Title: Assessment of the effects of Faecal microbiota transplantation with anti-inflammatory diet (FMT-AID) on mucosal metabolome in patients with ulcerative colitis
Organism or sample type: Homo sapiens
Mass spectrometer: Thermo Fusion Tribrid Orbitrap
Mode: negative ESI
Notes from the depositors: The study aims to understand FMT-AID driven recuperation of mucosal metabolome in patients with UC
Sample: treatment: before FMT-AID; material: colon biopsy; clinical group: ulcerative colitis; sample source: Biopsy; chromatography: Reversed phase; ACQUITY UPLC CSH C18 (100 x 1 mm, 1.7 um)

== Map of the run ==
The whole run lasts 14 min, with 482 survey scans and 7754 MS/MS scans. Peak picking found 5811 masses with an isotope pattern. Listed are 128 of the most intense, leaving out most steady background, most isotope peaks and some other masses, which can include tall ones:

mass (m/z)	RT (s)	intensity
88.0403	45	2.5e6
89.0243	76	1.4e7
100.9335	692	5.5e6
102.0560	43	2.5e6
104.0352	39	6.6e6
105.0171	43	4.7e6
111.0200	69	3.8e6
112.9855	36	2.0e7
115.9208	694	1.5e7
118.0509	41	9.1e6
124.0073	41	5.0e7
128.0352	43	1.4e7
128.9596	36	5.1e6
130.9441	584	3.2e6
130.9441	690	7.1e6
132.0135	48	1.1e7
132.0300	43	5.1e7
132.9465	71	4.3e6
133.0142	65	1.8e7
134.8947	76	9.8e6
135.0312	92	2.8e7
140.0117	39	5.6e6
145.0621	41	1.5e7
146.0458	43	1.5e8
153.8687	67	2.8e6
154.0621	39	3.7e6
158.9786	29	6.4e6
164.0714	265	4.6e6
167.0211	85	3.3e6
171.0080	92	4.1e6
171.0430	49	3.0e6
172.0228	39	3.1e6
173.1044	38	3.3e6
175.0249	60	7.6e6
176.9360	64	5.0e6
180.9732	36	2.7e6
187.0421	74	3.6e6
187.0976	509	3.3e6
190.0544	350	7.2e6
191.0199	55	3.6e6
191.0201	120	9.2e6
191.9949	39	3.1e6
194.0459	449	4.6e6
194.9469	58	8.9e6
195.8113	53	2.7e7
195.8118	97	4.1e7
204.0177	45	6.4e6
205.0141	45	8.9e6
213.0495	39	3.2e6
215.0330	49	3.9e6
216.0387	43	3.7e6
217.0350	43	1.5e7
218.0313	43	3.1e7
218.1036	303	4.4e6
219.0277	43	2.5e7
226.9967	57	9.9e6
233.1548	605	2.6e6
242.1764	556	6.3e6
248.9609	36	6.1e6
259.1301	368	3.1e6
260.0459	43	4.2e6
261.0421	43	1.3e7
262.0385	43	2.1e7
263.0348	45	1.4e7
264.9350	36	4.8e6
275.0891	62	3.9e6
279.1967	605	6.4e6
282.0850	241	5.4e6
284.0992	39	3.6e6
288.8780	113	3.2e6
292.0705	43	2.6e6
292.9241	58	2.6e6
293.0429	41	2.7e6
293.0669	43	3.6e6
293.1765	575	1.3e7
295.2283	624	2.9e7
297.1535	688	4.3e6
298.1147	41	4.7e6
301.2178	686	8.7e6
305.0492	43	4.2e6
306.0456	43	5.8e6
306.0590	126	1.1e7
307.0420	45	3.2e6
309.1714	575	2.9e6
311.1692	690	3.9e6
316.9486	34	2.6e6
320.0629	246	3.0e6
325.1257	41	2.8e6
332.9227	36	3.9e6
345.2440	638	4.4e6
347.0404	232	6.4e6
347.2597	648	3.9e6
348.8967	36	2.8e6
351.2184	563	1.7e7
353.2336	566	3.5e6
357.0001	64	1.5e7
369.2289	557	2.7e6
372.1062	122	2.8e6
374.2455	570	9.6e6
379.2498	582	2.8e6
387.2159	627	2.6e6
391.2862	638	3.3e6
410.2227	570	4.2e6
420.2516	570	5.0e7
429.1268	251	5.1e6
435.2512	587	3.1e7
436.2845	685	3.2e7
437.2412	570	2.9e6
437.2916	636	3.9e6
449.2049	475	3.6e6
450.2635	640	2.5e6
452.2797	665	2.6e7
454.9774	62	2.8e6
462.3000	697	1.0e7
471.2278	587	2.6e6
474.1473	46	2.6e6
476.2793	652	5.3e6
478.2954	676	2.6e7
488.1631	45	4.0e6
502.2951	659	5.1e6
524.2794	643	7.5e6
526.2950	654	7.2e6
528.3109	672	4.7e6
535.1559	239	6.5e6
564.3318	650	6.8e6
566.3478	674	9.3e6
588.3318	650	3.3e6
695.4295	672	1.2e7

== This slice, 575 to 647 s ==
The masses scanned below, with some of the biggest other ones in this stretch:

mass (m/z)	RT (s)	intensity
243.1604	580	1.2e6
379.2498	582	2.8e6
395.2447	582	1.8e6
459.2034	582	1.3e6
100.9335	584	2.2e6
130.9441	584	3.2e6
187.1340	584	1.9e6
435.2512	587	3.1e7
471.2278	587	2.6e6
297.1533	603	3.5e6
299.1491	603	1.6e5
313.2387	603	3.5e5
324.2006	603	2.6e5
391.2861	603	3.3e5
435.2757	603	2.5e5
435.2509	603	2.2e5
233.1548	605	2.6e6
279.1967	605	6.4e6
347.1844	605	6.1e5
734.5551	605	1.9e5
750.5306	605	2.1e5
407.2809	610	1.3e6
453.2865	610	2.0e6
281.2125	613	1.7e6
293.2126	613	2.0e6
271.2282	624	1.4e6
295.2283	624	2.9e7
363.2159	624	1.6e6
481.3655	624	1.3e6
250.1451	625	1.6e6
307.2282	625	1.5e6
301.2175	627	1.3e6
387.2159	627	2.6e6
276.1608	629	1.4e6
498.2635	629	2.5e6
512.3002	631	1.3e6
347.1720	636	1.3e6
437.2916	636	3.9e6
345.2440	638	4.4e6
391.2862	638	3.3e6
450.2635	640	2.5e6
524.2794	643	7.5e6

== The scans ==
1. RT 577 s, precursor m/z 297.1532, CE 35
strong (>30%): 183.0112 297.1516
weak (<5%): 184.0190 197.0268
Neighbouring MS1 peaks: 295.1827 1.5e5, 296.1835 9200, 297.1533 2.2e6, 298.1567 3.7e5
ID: Ion formula C16H25O3S-; adduct and structure open. Likely class: Benzene and substituted derivatives.
Fragment ions:
  297.1516 precursor
  197.0268 C9H9O3S-
  184.0190 C8H8O3S-•
  183.0112 C8H7O3S-

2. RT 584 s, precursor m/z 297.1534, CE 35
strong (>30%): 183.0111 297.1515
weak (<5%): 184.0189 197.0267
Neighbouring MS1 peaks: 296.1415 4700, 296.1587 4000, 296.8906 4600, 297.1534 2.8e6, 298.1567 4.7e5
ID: Ion formula C16H25O3S-; adduct and structure open. Likely class: Benzene and substituted derivatives.
Fragment ions:
  297.1515 precursor
  197.0267 C9H9O3S-
  184.0189 C8H8O3S-•
  183.0111 C8H7O3S-

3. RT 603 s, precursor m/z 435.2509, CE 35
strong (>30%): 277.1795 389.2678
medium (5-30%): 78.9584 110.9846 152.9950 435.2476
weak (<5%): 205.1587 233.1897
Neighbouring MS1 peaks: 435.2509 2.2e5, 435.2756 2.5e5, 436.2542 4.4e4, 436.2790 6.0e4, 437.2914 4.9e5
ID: Ion formula C23H35N2O6-; adduct and structure open. This scan alone may not settle the call. The spectrum may be mixed.

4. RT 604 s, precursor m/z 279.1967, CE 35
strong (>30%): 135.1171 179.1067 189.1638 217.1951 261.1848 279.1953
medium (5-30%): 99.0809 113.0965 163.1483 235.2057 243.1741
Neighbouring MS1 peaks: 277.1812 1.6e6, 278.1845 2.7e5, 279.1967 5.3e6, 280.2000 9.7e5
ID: C17H28O3, seen as [M-H]-: FA 17:3;O. Only the carbons, unsaturation and extra oxygens of the chain are known. Belongs to fatty acid.
Fragment ions:
  279.1953 precursor
  261.1848 C17H25O2- loss of H2O
  235.2057 C16H27O- loss of CO2
  217.1951 C16H25- loss of CH2O3
  189.1638 C14H21- loss of C3H6O3
  179.1067 C11H15O2-
  163.1483 C12H19-
  135.1171 C10H15-
  113.0965 C7H13O-

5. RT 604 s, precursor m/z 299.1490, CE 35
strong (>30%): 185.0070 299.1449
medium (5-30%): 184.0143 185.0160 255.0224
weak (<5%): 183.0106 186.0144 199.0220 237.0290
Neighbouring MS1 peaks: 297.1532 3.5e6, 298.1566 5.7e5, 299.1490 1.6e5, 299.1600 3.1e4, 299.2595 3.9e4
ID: Tentative composition C16H25O3S-. What was isolated is the M+2 isotope of that ion.

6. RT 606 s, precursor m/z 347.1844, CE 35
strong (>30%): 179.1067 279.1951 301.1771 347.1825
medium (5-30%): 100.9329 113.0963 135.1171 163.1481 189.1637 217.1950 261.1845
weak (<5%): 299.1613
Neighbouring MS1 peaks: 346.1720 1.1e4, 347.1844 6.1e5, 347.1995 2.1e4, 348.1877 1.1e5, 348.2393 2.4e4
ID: Comes out with scan 4, and together they fit one molecule, C17H28O3, as [M-H]- there and [M-H+HCOONa]- here. The ion is then C18H28NaO5-.
Fragment ions:
  347.1825 precursor
  301.1771 C17H26NaO3- loss of CH2O2
  299.1613 C17H24NaO3- loss of CH4O2
  279.1951 C17H27O3- loss of CHNaO2
  261.1845 C17H25O2- loss of CH3NaO3
  217.1950 C16H25-
  189.1637 C14H21-
  179.1067 C11H15O2-
  163.1481 C12H19-
  135.1171 C10H15-
  113.0963 C7H13O-

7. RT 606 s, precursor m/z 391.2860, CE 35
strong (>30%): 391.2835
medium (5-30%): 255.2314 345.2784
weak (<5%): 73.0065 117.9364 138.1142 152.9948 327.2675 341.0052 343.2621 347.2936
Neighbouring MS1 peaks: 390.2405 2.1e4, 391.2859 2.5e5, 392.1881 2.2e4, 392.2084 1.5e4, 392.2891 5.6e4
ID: Ion formula C24H39O4-; adduct and structure open. Likely class: Steroids and steroid derivatives.
Fragment ions:
  391.2835 precursor
  347.2936 C23H39O2- loss of CO2
  345.2784 C23H37O2- loss of CH2O2
  343.2621 C23H35O2- loss of CH4O2
  327.2675 C23H35O- loss of CH2O2 + H2O
  255.2314 C16H31O2-

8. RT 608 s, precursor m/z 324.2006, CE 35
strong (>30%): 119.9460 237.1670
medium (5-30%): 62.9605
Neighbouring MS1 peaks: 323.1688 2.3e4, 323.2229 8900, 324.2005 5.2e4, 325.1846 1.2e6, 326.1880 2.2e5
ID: [M-H]- of C18H31NO2S; best candidate, uncertain: S-farnesylcysteine, CC(C)=CCCC(C)=CCCC(C)=CCSCC(N)C(=O)O. This scan alone may not settle the call.
Fragment ions:
  237.1670 C15H25S- loss of C3H5NO2
Structure candidates for C18H31NO2S [M-H]-, most likely first:
  S-farnesylcysteine, CC(C)=CCCC(C)=CCCC(C)=CCSCC(N)C(=O)O, p=50%
  none of these, p=50%

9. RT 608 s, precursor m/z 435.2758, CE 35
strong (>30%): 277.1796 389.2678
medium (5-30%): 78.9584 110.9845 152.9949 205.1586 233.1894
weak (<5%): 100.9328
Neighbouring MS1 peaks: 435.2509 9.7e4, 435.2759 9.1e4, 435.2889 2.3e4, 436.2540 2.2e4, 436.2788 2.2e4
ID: Ion formula C25H39O6-; adduct and structure open. Another ion of the same compound would help confirm this.
Fragment ions:
  389.2678 C24H37O4- loss of CH2O2
  277.1796 C17H25O3-
  233.1894 C16H25O-
  205.1586 C14H21O-

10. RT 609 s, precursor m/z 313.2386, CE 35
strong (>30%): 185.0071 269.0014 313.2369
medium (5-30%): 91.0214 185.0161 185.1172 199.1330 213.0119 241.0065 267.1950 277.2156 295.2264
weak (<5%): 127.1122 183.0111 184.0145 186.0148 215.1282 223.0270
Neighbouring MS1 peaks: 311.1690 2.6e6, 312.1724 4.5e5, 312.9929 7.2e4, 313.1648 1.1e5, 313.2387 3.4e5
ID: Ion formula C18H33O4-; adduct and structure open.

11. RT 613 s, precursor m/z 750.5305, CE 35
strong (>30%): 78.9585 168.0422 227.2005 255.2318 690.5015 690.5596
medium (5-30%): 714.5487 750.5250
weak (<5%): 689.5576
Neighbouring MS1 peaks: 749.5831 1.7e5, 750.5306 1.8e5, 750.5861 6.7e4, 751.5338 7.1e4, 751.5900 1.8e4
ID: The fragments point to phosphatidylcholine: PC 14:0_16:0, C38H76NO8P, [M+HCOO]-. Branching and the place of the chain on the backbone are not determined.
Fragment ions:
  750.5250 precursor
  690.5015 C37H73NO8P- loss of C2H4O2
  255.2318 C16H31O2-
  227.2005 C14H27O2-
  168.0422 C4H11NO4P-
  78.9585 O3P-

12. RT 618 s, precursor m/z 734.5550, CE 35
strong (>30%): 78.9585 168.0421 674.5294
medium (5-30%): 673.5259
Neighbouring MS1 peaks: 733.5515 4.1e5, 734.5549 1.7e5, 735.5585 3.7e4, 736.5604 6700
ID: Ion formula C39H78N2O8P-; adduct and structure open. What was isolated is the M+1 isotope of that ion.

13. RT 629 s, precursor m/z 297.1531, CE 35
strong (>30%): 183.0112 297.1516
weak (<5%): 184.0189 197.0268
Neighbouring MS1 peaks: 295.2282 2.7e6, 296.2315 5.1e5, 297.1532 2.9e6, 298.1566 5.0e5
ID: Ion formula C16H25O3S-; adduct and structure open.
Fragment ions:
  297.1516 precursor
  197.0268 C9H9O3S-
  184.0189 C8H8O3S-•
  183.0112 C8H7O3S-

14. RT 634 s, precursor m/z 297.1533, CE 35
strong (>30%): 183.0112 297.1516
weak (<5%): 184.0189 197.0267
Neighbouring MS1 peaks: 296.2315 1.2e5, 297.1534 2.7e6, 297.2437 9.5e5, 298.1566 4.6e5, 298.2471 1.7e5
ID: Ion formula C16H25O3S-; adduct and structure open. Likely class: Benzene and substituted derivatives.
Fragment ions:
  297.1516 precursor
  197.0267 C9H9O3S-
  184.0189 C8H8O3S-•
  183.0112 C8H7O3S-

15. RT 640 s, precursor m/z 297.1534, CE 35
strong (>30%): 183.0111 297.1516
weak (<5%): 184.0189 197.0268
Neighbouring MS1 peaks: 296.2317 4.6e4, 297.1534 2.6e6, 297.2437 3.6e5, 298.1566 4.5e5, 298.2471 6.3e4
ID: C16H25O3S-; most likely C16H26O3S as [M-H]-. No structure assigned. Likely class: Benzene and substituted derivatives.
Fragment ions:
  297.1516 precursor
  197.0268 C9H9O3S-
  184.0189 C8H8O3S-•
  183.0111 C8H7O3S-
Structure candidates for C16H26O3S [M-H]-, most likely first:
  4-decan-3-ylbenzenesulfonic acid, CCCCCCCC(CC)c1ccc(S(=O)(=O)O)cc1, p=19%
  4-decan-2-ylbenzenesulfonic acid, CCCCCCCCC(C)c1ccc(S(=O)(=O)O)cc1, p=7%
  4-decylbenzenesulfonic acid, CCCCCCCCCCc1ccc(S(=O)(=O)O)cc1, p=5%
  4-decan-5-ylbenzenesulfonic acid, CCCCCC(CCCC)c1ccc(S(=O)(=O)O)cc1, p=4%
  C10-LAS, CCCCCCC(CCC)c1ccc(S(=O)(=O)O)cc1, p=4%
  none of these, p=61%

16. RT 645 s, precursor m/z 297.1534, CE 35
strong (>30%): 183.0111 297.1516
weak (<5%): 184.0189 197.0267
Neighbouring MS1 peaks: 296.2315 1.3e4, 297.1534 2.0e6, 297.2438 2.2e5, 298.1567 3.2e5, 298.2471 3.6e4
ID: C16H25O3S-; most likely C16H26O3S as [M-H]-. No structure assigned. Likely class: Benzene and substituted derivatives.
Fragment ions:
  297.1516 precursor
  197.0267 C9H9O3S-
  184.0189 C8H8O3S-•
  183.0111 C8H7O3S-
Structure candidates for C16H26O3S [M-H]-, most likely first:
  4-decan-3-ylbenzenesulfonic acid, CCCCCCCC(CC)c1ccc(S(=O)(=O)O)cc1, p=19%
  4-decan-2-ylbenzenesulfonic acid, CCCCCCCCC(C)c1ccc(S(=O)(=O)O)cc1, p=7%
  4-decylbenzenesulfonic acid, CCCCCCCCCCc1ccc(S(=O)(=O)O)cc1, p=5%
  4-decan-5-ylbenzenesulfonic acid, CCCCCC(CCCC)c1ccc(S(=O)(=O)O)cc1, p=4%
  C10-LAS, CCCCCCC(CCC)c1ccc(S(=O)(=O)O)cc1, p=4%
  none of these, p=61%

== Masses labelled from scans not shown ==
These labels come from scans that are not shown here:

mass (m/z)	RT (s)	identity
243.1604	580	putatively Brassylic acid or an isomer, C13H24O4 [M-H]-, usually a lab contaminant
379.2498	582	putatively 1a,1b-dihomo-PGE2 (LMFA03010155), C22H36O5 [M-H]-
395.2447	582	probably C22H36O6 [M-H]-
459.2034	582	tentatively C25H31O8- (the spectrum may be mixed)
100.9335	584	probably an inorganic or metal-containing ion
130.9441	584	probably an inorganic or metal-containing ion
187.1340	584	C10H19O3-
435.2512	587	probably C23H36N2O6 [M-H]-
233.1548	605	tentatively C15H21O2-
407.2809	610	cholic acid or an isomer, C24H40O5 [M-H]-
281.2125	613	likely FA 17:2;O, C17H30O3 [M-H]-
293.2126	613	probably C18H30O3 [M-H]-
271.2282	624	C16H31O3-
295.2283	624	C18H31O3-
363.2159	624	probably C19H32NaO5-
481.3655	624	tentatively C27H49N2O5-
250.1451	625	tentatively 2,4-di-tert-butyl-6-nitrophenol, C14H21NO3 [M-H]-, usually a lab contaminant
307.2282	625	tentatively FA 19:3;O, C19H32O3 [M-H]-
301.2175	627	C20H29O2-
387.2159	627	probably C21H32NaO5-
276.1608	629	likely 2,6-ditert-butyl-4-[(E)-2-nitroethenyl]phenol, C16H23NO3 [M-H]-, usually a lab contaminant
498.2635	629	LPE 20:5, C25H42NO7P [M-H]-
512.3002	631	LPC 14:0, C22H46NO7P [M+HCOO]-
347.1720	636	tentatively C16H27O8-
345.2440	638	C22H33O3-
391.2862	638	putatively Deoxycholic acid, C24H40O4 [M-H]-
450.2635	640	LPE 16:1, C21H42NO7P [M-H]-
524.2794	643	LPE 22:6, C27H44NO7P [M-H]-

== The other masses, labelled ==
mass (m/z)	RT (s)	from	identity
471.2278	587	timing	probably [M+Cl]- of the molecule that gives 435.2512 (C23H36N2O6)
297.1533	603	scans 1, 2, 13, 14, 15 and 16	probably C16H26O3S [M-H]-
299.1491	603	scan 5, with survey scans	probably an isotope peak of 297.1533
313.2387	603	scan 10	probably C18H33O4-
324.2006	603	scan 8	tentatively S-farnesylcysteine, C18H31NO2S [M-H]-
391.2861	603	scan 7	C24H39O4-
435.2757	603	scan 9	probably C25H39O6-
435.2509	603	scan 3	probably C23H35N2O6- (the spectrum may be mixed)
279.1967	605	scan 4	putatively FA 17:3;O, C17H28O3 [M-H]-
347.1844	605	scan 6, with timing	probably [M-H+HCOONa]- of the molecule that gives 279.1967 (putatively FA 17:3;O)
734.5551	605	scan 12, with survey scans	probably an isotope peak of 733.5516
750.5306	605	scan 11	PC 14:0_16:0, C38H76NO8P [M+HCOO]-
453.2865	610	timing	probably [M+HCOO]- of the molecule that gives 407.2809 (cholic acid or an isomer)
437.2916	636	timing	probably [M+HCOO]- of the molecule that gives 391.2862 (putatively Deoxycholic acid)

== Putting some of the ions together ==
- At 587 s, 2 masses probably come from one molecule, C23H36N2O6: 435.2512 [M-H]- and 471.2278 [M+Cl]-.
- At 605 s, 2 masses probably come from one molecule, putatively FA 17:3;O (C17H28O3): 279.1967 [M-H]- and 347.1844 [M-H+HCOONa]-.
- At 610 s, 2 masses probably come from one molecule, cholic acid or an isomer (C24H40O5): 407.2809 [M-H]- and 453.2865 [M+HCOO]-.
- At 638 s, 2 masses probably come from one molecule, putatively Deoxycholic acid (C24H40O4): 391.2862 [M-H]- and 437.2916 [M+HCOO]-.